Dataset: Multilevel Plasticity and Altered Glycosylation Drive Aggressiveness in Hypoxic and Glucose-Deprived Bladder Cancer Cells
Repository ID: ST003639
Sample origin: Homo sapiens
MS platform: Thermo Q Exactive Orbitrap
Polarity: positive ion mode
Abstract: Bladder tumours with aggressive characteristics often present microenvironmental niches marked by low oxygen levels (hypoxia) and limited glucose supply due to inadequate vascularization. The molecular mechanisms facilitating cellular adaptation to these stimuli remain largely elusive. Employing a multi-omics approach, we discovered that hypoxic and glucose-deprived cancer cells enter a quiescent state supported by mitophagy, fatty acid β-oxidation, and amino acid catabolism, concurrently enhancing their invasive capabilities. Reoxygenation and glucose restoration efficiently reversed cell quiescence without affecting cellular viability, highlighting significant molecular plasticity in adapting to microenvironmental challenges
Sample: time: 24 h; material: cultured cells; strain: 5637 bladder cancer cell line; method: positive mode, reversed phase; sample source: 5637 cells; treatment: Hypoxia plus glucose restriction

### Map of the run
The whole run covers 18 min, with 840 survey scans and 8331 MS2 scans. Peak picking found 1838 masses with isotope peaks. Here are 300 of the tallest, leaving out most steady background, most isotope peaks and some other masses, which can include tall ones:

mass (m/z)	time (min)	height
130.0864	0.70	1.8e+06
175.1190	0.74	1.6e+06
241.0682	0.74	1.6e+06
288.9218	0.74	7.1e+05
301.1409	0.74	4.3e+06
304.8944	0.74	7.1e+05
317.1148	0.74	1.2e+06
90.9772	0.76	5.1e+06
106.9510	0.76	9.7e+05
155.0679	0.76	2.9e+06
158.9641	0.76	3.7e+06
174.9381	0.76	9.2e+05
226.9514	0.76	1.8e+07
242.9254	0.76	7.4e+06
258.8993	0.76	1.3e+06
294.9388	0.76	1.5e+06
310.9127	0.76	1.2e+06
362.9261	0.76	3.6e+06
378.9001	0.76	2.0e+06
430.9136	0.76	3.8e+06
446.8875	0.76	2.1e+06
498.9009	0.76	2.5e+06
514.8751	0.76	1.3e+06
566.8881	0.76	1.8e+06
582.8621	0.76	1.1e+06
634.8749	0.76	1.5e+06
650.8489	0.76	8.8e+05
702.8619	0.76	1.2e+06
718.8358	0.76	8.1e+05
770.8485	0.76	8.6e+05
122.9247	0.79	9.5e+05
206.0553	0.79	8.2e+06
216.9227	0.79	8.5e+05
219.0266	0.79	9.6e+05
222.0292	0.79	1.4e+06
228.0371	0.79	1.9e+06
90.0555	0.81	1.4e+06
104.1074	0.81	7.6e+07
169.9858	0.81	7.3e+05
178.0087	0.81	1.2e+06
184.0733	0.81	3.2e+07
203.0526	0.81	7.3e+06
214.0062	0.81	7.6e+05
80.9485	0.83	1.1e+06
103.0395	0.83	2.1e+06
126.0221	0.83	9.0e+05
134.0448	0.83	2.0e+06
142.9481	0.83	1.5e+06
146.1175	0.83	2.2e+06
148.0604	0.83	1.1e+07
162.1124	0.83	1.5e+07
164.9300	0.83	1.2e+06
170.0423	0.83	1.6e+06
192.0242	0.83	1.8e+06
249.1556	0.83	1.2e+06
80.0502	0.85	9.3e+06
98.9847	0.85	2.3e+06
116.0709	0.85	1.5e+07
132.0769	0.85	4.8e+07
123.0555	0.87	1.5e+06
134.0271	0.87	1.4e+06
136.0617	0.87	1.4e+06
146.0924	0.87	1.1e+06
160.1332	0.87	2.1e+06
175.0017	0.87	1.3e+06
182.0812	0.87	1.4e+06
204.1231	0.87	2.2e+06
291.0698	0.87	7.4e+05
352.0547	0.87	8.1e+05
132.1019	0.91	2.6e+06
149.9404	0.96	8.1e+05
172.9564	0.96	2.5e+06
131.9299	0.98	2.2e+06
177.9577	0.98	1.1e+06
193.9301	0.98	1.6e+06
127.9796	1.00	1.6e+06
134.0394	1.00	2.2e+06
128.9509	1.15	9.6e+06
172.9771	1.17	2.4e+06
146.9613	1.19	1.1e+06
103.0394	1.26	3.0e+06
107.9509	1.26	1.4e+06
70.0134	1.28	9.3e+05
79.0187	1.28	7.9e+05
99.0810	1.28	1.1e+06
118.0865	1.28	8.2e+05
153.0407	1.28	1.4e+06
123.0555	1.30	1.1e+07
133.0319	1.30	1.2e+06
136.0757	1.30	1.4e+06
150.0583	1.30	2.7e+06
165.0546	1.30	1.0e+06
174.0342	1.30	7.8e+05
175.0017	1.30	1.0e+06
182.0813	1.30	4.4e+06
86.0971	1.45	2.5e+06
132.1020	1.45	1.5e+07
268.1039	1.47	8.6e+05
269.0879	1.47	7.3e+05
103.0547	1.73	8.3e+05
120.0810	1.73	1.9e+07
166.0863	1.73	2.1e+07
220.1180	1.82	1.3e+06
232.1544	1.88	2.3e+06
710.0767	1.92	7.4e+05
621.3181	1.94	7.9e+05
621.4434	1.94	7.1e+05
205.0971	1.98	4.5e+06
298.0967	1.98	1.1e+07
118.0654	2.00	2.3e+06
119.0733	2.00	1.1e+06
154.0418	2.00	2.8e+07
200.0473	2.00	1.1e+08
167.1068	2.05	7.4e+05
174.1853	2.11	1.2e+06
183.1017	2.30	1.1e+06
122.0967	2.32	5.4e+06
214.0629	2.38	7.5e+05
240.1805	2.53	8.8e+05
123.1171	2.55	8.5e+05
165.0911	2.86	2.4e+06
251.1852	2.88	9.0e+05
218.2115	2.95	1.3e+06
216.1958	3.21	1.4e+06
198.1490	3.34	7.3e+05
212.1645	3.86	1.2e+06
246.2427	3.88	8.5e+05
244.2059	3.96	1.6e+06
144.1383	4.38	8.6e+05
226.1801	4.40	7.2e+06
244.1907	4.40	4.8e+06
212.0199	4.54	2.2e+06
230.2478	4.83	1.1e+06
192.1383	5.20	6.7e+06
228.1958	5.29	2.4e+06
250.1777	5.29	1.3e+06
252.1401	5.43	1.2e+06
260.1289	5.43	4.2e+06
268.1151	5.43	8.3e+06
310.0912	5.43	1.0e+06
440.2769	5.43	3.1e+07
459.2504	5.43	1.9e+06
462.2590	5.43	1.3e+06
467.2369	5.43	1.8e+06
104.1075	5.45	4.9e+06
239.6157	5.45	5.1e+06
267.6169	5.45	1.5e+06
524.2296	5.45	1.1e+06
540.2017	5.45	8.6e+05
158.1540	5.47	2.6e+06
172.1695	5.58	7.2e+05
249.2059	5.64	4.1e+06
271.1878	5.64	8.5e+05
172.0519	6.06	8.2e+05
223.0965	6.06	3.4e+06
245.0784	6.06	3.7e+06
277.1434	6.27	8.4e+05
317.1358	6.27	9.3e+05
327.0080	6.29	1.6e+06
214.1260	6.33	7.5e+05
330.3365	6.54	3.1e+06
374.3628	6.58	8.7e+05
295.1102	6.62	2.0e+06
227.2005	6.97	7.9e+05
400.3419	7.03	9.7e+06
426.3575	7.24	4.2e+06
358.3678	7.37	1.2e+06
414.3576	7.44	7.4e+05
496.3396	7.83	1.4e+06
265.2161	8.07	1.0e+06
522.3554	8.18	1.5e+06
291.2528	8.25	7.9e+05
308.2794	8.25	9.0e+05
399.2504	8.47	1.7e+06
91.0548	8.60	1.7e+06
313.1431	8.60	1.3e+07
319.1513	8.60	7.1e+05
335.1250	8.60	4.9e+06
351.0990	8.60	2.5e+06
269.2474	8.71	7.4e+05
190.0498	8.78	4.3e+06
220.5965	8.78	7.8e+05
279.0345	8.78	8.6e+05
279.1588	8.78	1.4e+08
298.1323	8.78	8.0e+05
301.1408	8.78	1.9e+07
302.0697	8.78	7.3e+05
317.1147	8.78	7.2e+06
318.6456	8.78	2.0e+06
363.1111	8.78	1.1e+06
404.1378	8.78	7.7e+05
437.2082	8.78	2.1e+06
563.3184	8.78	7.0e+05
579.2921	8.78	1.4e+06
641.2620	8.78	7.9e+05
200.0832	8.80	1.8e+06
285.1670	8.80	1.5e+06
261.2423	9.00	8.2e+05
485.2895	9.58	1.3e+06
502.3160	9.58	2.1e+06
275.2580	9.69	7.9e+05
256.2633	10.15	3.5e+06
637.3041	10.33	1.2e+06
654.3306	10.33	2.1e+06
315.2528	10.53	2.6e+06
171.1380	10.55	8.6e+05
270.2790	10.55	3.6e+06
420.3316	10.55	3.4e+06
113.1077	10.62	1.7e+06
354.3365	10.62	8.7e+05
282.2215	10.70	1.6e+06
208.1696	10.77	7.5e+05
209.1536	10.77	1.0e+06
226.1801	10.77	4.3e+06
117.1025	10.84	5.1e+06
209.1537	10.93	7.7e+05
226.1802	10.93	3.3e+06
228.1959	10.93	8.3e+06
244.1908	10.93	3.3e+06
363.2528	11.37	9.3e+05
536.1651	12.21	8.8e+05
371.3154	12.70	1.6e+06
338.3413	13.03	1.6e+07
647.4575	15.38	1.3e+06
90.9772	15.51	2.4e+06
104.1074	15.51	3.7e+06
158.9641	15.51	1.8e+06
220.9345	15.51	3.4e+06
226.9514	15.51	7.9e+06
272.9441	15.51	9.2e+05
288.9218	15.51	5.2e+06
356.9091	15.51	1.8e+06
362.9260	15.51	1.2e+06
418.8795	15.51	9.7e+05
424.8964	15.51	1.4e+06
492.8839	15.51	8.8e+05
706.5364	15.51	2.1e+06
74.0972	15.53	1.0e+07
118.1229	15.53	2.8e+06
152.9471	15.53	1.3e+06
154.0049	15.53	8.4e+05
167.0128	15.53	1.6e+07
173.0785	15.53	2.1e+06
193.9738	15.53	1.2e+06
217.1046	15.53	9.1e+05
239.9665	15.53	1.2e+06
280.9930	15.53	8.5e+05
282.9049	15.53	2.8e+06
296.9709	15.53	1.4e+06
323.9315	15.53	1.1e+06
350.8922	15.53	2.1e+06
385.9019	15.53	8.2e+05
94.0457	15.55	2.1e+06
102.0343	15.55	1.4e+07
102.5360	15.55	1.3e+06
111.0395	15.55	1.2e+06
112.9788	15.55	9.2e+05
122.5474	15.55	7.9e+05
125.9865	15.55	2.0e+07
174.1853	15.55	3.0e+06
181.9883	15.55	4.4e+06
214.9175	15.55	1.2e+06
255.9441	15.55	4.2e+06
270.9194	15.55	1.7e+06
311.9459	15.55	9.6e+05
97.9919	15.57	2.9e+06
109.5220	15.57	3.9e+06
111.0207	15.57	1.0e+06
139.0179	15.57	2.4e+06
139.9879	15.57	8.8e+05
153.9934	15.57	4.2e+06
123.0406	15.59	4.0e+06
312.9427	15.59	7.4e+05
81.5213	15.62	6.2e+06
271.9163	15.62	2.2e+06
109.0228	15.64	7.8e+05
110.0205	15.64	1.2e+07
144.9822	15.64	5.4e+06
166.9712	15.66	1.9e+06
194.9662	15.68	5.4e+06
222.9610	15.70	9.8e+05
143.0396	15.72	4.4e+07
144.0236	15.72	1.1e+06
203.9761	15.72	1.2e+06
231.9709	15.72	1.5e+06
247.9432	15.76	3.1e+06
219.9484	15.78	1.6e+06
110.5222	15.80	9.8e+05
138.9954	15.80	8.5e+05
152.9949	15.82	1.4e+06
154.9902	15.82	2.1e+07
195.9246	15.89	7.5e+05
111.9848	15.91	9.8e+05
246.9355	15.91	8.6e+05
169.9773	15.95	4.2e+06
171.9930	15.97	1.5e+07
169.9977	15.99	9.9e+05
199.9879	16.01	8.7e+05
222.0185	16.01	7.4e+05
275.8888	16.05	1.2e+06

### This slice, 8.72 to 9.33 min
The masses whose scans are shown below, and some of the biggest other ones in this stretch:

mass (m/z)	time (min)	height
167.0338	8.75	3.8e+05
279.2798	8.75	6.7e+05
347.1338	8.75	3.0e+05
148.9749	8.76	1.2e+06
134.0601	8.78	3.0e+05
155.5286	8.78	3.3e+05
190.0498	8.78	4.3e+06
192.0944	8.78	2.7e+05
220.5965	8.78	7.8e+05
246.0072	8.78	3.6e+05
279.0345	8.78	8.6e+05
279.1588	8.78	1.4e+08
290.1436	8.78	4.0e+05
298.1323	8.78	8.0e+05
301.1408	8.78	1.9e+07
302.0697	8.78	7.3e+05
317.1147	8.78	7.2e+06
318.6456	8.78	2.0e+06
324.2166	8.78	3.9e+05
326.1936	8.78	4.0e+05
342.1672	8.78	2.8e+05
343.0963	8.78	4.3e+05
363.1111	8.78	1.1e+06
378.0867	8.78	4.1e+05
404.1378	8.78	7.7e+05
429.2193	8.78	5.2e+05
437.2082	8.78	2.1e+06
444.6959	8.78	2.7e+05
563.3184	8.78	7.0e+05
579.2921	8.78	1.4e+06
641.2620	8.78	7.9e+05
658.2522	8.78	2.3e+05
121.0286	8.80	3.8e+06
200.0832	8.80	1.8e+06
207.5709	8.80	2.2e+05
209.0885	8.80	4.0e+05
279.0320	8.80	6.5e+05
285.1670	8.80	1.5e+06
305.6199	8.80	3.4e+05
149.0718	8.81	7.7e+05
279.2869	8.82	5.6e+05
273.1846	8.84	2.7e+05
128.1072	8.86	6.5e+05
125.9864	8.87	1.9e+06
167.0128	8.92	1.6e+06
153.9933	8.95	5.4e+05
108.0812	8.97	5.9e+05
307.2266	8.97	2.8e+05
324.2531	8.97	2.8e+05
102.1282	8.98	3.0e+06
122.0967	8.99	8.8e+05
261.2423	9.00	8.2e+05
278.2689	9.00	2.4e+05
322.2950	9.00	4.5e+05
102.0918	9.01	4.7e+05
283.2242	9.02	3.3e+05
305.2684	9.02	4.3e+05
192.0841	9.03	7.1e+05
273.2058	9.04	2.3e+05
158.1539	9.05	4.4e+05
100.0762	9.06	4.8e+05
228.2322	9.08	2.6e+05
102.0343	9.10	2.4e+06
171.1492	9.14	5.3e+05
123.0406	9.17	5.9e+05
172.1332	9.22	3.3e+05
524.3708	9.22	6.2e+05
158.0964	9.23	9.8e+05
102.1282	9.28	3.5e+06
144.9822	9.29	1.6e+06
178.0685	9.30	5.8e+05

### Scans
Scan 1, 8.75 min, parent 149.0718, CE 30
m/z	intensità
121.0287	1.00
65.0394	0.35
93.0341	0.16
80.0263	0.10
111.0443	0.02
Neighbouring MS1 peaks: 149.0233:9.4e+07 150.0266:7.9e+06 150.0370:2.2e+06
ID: Best ion formula, uncertain: C8H9N2O+. The spectrum may be mixed.

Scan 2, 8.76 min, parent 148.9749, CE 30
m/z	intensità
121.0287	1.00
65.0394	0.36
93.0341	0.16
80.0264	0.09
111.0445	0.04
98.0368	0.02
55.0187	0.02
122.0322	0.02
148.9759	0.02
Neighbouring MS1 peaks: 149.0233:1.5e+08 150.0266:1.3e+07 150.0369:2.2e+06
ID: Unassigned. The spectrum may be mixed.

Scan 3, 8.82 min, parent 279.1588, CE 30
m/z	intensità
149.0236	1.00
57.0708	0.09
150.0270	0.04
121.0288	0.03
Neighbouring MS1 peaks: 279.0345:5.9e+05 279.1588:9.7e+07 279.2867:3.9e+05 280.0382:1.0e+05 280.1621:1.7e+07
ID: [M+H]+ of C16H22O4; a weak lead is Dibutyl phthalate, CCCCOC(=O)c1ccccc1C(=O)OCCCC or something close to it. Estimated probability 0.68.

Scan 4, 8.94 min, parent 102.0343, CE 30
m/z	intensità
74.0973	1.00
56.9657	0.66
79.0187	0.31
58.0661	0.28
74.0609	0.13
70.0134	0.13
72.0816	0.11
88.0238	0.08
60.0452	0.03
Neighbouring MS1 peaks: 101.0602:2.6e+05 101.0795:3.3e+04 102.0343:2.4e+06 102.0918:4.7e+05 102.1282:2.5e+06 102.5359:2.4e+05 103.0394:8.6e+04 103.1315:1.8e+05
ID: No confident match or formula. The spectrum may be mixed.

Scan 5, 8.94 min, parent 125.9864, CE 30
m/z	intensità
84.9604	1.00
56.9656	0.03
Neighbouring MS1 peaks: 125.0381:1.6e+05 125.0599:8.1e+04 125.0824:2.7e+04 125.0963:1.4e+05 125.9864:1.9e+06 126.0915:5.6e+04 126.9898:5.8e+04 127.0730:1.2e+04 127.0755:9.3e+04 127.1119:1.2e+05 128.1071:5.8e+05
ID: Reads as calcium adduct ion (CaC3H4NO2+). Estimated probability 0.65.

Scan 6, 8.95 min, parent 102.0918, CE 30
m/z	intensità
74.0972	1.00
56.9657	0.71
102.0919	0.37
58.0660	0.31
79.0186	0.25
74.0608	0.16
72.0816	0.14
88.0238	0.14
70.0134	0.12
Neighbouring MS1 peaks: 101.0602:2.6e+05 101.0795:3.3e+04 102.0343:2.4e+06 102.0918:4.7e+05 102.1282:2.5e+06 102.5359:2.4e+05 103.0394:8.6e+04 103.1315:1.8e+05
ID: Best ion formula, uncertain: C5H12NO+. Estimated probability 0.83. The spectrum may be mixed.

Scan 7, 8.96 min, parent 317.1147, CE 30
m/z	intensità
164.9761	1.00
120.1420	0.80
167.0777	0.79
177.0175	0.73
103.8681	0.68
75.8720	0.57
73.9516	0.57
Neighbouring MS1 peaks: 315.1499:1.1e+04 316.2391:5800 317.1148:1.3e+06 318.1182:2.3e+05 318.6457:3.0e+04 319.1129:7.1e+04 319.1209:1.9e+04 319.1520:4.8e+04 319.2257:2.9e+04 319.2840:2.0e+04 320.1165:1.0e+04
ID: Comes out with scan 3, and together they fit one molecule, C16H22O4, as [M+H]+ there and [M+K]+ here. The ion is then C16H22KO4+.

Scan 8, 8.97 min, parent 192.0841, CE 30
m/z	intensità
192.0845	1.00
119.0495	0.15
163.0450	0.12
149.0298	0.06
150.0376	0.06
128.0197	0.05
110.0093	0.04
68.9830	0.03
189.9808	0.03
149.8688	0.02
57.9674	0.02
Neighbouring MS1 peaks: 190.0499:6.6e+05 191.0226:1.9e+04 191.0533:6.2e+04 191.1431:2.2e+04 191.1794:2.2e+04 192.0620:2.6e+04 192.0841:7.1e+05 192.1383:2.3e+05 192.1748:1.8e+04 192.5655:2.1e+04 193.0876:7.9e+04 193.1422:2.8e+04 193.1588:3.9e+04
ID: Best ion formula, uncertain: C11H14NS+. This spectrum alone may not be enough to confirm it.

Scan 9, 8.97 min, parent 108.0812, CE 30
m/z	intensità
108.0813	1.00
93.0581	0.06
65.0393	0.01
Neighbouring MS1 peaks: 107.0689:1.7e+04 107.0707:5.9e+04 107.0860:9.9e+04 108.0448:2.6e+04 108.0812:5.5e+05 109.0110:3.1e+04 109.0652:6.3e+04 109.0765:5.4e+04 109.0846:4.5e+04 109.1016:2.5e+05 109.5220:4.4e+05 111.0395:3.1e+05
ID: Best ion formula, uncertain: C7H10N+. Estimated probability 0.73.
Candidates for C7H9N [M+H]+, with the chance of each: N-Methylaniline, CNc1ccccc1 (0.07); o-Toluidine, Cc1ccccc1N (0.07); 4-Methylaniline, Cc1ccc(N)cc1 (0.07); 2,4-Lutidine, Cc1ccnc(C)c1 (0.06); other (0.73)

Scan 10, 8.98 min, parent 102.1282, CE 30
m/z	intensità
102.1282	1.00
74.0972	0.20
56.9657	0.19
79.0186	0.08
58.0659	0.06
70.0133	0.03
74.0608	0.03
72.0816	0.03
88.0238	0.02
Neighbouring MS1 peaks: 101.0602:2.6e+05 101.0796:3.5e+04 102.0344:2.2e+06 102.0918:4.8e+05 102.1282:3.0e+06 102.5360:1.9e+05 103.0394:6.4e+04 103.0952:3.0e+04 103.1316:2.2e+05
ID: Best ion formula, uncertain: C6H16N+. A better scan would help confirm this. The spectrum may be mixed.

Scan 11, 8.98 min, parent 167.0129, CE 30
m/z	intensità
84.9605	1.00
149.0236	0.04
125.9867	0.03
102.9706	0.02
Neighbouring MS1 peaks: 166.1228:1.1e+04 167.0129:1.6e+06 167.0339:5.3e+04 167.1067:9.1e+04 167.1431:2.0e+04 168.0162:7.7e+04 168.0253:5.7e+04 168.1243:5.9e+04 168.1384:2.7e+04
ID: Likely inorganic or metal-containing ion. Estimated probability 0.80.

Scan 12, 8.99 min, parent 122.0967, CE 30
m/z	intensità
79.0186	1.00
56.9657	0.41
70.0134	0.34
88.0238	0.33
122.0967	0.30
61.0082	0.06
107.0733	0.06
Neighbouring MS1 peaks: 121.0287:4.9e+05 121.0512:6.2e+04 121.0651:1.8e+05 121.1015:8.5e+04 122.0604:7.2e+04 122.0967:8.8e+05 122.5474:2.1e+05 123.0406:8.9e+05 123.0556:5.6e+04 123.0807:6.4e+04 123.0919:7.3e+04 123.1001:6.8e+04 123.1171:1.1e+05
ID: The ion is C8H12N+. A better scan would help confirm this. Much of the strong signal is not assigned to this ion.

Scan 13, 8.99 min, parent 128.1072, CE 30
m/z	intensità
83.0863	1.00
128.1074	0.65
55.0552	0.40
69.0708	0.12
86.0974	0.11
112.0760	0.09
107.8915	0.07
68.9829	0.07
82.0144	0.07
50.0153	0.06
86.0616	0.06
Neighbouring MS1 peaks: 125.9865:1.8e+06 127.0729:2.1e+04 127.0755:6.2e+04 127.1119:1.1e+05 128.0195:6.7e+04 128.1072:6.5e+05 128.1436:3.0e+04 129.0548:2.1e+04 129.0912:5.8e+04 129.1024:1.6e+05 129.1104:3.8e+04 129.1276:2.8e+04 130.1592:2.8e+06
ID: Tentatively N-Cyclohexylformamide, O=CNC1CCCCC1 (C7H13NO, [M+H]+). Estimated probability 0.54.
Candidates for C7H13NO [M+H]+, with the chance of each: N-Cyclohexylformamide, O=CNC1CCCCC1 (0.54); Cyclohexanecarboxamide, NC(=O)C1CCCCC1 (0.04); other (0.42)

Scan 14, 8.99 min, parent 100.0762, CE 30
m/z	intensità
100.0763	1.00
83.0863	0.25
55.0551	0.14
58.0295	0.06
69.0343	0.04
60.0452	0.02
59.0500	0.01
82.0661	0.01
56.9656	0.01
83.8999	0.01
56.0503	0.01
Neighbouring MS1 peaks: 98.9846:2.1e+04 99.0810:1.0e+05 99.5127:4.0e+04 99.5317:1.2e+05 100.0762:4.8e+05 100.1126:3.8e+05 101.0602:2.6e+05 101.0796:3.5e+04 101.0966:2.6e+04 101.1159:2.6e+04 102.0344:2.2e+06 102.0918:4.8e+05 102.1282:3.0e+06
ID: Best ion formula, uncertain: C5H10NO+. The spectrum may be mixed.

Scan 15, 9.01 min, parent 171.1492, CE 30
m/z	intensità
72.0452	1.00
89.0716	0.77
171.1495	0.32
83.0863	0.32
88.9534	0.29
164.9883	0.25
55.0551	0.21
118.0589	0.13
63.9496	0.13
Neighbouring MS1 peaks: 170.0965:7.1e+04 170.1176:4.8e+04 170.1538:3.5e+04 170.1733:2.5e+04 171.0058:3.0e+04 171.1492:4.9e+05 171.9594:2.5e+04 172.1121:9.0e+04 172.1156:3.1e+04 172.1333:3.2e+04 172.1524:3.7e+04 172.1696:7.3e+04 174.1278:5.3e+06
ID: Tentatively 3-Cyclohexyl-1,1-dimethylurea, CN(C)C(=O)NC1CCCCC1 (C9H18N2O, [M+H]+). Estimated probability 0.54.
Candidates for C9H18N2O [M+H]+, with the chance of each: 3-Cyclohexyl-1,1-dimethylurea, CN(C)C(=O)NC1CCCCC1 (0.54); other (0.46)

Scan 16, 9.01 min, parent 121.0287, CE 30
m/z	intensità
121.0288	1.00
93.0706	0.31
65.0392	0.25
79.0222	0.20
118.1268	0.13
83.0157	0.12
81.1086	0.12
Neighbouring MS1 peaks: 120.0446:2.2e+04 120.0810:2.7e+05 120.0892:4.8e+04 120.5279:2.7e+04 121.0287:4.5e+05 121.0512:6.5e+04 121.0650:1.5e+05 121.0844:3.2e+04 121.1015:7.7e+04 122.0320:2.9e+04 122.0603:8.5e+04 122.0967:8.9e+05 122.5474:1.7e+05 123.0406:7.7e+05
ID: Best ion formula, uncertain: C7H5O2+. A better scan would help confirm this.

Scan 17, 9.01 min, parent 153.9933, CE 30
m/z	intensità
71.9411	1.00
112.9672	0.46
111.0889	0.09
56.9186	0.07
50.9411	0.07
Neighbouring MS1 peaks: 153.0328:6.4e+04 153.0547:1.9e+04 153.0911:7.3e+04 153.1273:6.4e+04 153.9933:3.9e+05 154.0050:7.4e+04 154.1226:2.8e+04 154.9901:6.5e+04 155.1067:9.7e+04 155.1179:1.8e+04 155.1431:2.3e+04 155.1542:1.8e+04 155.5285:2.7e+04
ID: Likely inorganic or metal-containing ion. Estimated probability 0.65.

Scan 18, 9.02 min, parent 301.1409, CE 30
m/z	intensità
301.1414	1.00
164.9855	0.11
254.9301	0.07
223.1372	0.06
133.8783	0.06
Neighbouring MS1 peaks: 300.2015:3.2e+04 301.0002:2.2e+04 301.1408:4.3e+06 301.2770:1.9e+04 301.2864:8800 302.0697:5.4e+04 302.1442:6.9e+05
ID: Appears at about the same time as scan 3, and together they fit one molecule, C16H22O4, as [M+H]+ there and [M+Na]+ here. That would make the ion C16H22NaO4+.

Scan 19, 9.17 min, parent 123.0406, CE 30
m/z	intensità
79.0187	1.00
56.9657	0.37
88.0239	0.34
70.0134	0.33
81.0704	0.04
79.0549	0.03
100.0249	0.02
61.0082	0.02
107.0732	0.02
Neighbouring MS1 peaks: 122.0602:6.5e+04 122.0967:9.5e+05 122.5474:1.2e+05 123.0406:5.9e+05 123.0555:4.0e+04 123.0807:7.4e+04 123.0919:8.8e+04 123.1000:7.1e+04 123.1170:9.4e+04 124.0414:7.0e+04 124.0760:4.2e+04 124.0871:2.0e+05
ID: Reads as magnesium adduct ion (MgC4H7N2O+). Estimated probability 0.75.

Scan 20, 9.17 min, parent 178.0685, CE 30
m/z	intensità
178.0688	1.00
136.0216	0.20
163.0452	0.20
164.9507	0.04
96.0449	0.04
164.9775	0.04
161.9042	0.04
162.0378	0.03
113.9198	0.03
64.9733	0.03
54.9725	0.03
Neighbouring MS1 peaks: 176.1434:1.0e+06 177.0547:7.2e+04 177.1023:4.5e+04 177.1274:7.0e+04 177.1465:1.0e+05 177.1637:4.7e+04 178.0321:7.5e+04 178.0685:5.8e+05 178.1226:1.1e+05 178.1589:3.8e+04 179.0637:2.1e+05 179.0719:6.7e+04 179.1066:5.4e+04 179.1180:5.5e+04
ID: The ion is C10H12NS+. A better scan would help confirm this. Estimated probability 0.97.

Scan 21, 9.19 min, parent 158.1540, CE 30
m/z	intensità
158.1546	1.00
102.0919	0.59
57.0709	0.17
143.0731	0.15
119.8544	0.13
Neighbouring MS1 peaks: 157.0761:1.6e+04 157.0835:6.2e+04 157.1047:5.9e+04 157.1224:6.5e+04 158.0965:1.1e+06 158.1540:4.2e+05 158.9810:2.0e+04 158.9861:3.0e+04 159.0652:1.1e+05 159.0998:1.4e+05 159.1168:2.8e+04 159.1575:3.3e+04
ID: Likely formula C9H19NO ([M+H]+, ion C9H20NO+). Estimated probability 0.87. The spectrum may be mixed.

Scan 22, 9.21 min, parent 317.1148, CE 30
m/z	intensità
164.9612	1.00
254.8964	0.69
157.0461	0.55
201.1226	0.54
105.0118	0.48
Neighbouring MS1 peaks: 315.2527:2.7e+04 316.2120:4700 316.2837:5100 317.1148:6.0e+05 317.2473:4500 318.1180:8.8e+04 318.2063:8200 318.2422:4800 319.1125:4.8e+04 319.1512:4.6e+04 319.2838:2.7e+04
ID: This mass peaks at the same time as that of scan 3, and together they fit one molecule, C16H22O4, as [M+H]+ there and [M+K]+ here. The ion is then C16H22KO4+.

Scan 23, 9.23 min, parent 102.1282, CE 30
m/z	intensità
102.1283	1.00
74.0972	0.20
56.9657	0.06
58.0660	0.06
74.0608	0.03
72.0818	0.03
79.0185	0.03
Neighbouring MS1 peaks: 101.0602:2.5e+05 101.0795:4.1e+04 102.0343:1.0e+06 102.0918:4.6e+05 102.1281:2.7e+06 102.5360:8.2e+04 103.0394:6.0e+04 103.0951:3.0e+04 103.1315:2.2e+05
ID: Likely Triethylamine, CCN(CC)CC (C6H15N, [M+H]+). Estimated probability 0.74. Class: Organonitrogen compounds.
Candidates for C6H15N [M+H]+, with the chance of each: Triethylamine, CCN(CC)CC (0.74); other (0.26)

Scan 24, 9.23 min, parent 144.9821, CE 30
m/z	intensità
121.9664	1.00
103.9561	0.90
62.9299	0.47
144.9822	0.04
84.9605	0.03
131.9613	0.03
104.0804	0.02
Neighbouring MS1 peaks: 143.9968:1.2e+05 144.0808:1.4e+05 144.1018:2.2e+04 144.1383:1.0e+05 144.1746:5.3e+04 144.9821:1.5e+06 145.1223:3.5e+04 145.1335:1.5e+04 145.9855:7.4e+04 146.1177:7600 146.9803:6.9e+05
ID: Likely inorganic or metal-containing ion. Estimated probability 0.80.

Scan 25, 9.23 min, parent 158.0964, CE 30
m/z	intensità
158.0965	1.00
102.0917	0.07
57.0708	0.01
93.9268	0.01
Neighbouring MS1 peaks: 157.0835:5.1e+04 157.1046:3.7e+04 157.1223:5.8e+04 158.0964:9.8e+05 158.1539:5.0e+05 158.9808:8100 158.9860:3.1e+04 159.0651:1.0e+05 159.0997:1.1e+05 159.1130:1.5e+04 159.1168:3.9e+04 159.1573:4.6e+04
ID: Best ion formula, uncertain: C11H12N+. A better scan would help confirm this.

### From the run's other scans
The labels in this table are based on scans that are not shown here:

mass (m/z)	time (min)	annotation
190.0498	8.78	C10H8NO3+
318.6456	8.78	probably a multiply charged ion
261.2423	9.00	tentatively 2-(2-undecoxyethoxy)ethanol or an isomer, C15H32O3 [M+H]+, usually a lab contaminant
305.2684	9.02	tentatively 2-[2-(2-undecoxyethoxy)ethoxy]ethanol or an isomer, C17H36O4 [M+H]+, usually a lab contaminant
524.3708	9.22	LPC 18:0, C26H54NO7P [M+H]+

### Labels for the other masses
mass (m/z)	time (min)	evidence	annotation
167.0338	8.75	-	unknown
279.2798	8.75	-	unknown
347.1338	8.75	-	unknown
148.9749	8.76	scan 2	unknown
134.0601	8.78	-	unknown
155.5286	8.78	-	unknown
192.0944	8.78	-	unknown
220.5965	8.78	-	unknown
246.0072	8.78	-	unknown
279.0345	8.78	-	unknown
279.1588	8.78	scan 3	tentatively Dibutyl phthalate or an isomer, C16H22O4 [M+H]+, usually a lab contaminant
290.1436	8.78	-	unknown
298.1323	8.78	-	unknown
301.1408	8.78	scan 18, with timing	probably [M+Na]+ of the molecule that gives 279.1588 (tentatively Dibutyl phthalate or an isomer), usually a lab contaminant
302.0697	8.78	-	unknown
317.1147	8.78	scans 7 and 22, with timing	probably [M+K]+ of the molecule that gives 279.1588 (tentatively Dibutyl phthalate or an isomer), usually a lab contaminant
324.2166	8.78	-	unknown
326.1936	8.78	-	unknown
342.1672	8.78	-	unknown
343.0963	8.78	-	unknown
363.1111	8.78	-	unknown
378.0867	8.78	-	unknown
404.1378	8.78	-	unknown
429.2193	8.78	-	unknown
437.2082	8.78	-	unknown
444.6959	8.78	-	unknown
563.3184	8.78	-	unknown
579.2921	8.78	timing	probably [2M+Na]+ of the molecule that gives 279.1588 (tentatively Dibutyl phthalate or an isomer), usually a lab contaminant
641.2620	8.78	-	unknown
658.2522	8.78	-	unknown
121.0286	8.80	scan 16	tentatively C7H5O2+
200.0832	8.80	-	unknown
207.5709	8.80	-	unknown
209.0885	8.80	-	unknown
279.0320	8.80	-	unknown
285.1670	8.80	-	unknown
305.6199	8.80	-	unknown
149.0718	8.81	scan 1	tentatively C8H9N2O+ (the spectrum may be mixed)
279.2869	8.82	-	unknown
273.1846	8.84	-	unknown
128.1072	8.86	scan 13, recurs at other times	tentatively N-Cyclohexylformamide, C7H13NO [M+H]+ (perhaps background, or a peak's tail)
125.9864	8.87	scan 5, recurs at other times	probably a calcium adduct ion (perhaps background, or a peak's tail)
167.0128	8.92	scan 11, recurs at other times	probably an inorganic or metal-containing ion (perhaps background, or a peak's tail)
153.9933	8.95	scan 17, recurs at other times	probably an inorganic or metal-containing ion (perhaps background, or a peak's tail)
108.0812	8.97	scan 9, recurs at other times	tentatively C7H10N+ (perhaps background, or a peak's tail)
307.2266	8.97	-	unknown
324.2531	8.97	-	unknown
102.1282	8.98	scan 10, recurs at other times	tentatively C6H16N+ (the spectrum may be mixed) (perhaps background, or a peak's tail)
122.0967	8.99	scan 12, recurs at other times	probably C8H12N+ (the spectrum may be mixed) (perhaps background, or a peak's tail)
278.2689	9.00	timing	probably [M+NH4]+ of the molecule that gives 261.2423 (tentatively 2-(2-undecoxyethoxy)ethanol or an isomer), usually a lab contaminant
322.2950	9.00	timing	probably [M+NH4]+ of the molecule that gives 305.2684 (tentatively 2-[2-(2-undecoxyethoxy)ethoxy]ethanol or an isomer), usually a lab contaminant
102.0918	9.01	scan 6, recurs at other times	tentatively C5H12NO+ (the spectrum may be mixed) (perhaps background, or a peak's tail)
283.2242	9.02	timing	probably [M+Na]+ of the molecule that gives 261.2423 (tentatively 2-(2-undecoxyethoxy)ethanol or an isomer), usually a lab contaminant
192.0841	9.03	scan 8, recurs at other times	tentatively C11H14NS+ (perhaps background, or a peak's tail)
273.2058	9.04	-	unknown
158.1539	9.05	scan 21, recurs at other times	probably C9H19NO [M+H]+ (the spectrum may be mixed) (perhaps background, or a peak's tail)
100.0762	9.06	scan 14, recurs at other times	tentatively C5H10NO+ (the spectrum may be mixed) (perhaps background, or a peak's tail)
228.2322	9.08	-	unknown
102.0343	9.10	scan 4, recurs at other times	unknown (perhaps background, or a peak's tail)
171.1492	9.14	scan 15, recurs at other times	tentatively 3-Cyclohexyl-1,1-dimethylurea, C9H18N2O [M+H]+ (perhaps background, or a peak's tail)
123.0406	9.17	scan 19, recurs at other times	probably a magnesium adduct ion (perhaps background, or a peak's tail)
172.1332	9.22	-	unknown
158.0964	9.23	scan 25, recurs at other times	tentatively C11H12N+ (perhaps background, or a peak's tail)
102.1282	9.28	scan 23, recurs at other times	likely Triethylamine, C6H15N [M+H]+, usually a lab contaminant (perhaps background, or a peak's tail)
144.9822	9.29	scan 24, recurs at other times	probably an inorganic or metal-containing ion (perhaps background, or a peak's tail)
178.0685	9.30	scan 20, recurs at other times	probably C10H12NS+ (perhaps background, or a peak's tail)

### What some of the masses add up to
- At 8.78 min, 4 masses probably come from one molecule, tentatively Dibutyl phthalate or an isomer (C16H22O4), usually a lab contaminant: 279.1588 [M+H]+, 301.1408 [M+Na]+, 317.1147 [M+K]+ and 579.2921 [2M+Na]+.
- At 9.00 min, 3 masses probably come from one molecule, tentatively 2-(2-undecoxyethoxy)ethanol or an isomer (C15H32O3), usually a lab contaminant: 261.2423 [M+H]+, 283.2242 [M+Na]+ and 278.2689 [M+NH4]+.
- At 9.02 min, 2 masses probably come from one molecule, tentatively 2-[2-(2-undecoxyethoxy)ethoxy]ethanol or an isomer (C17H36O4), usually a lab contaminant: 305.2684 [M+H]+ and 322.2950 [M+NH4]+.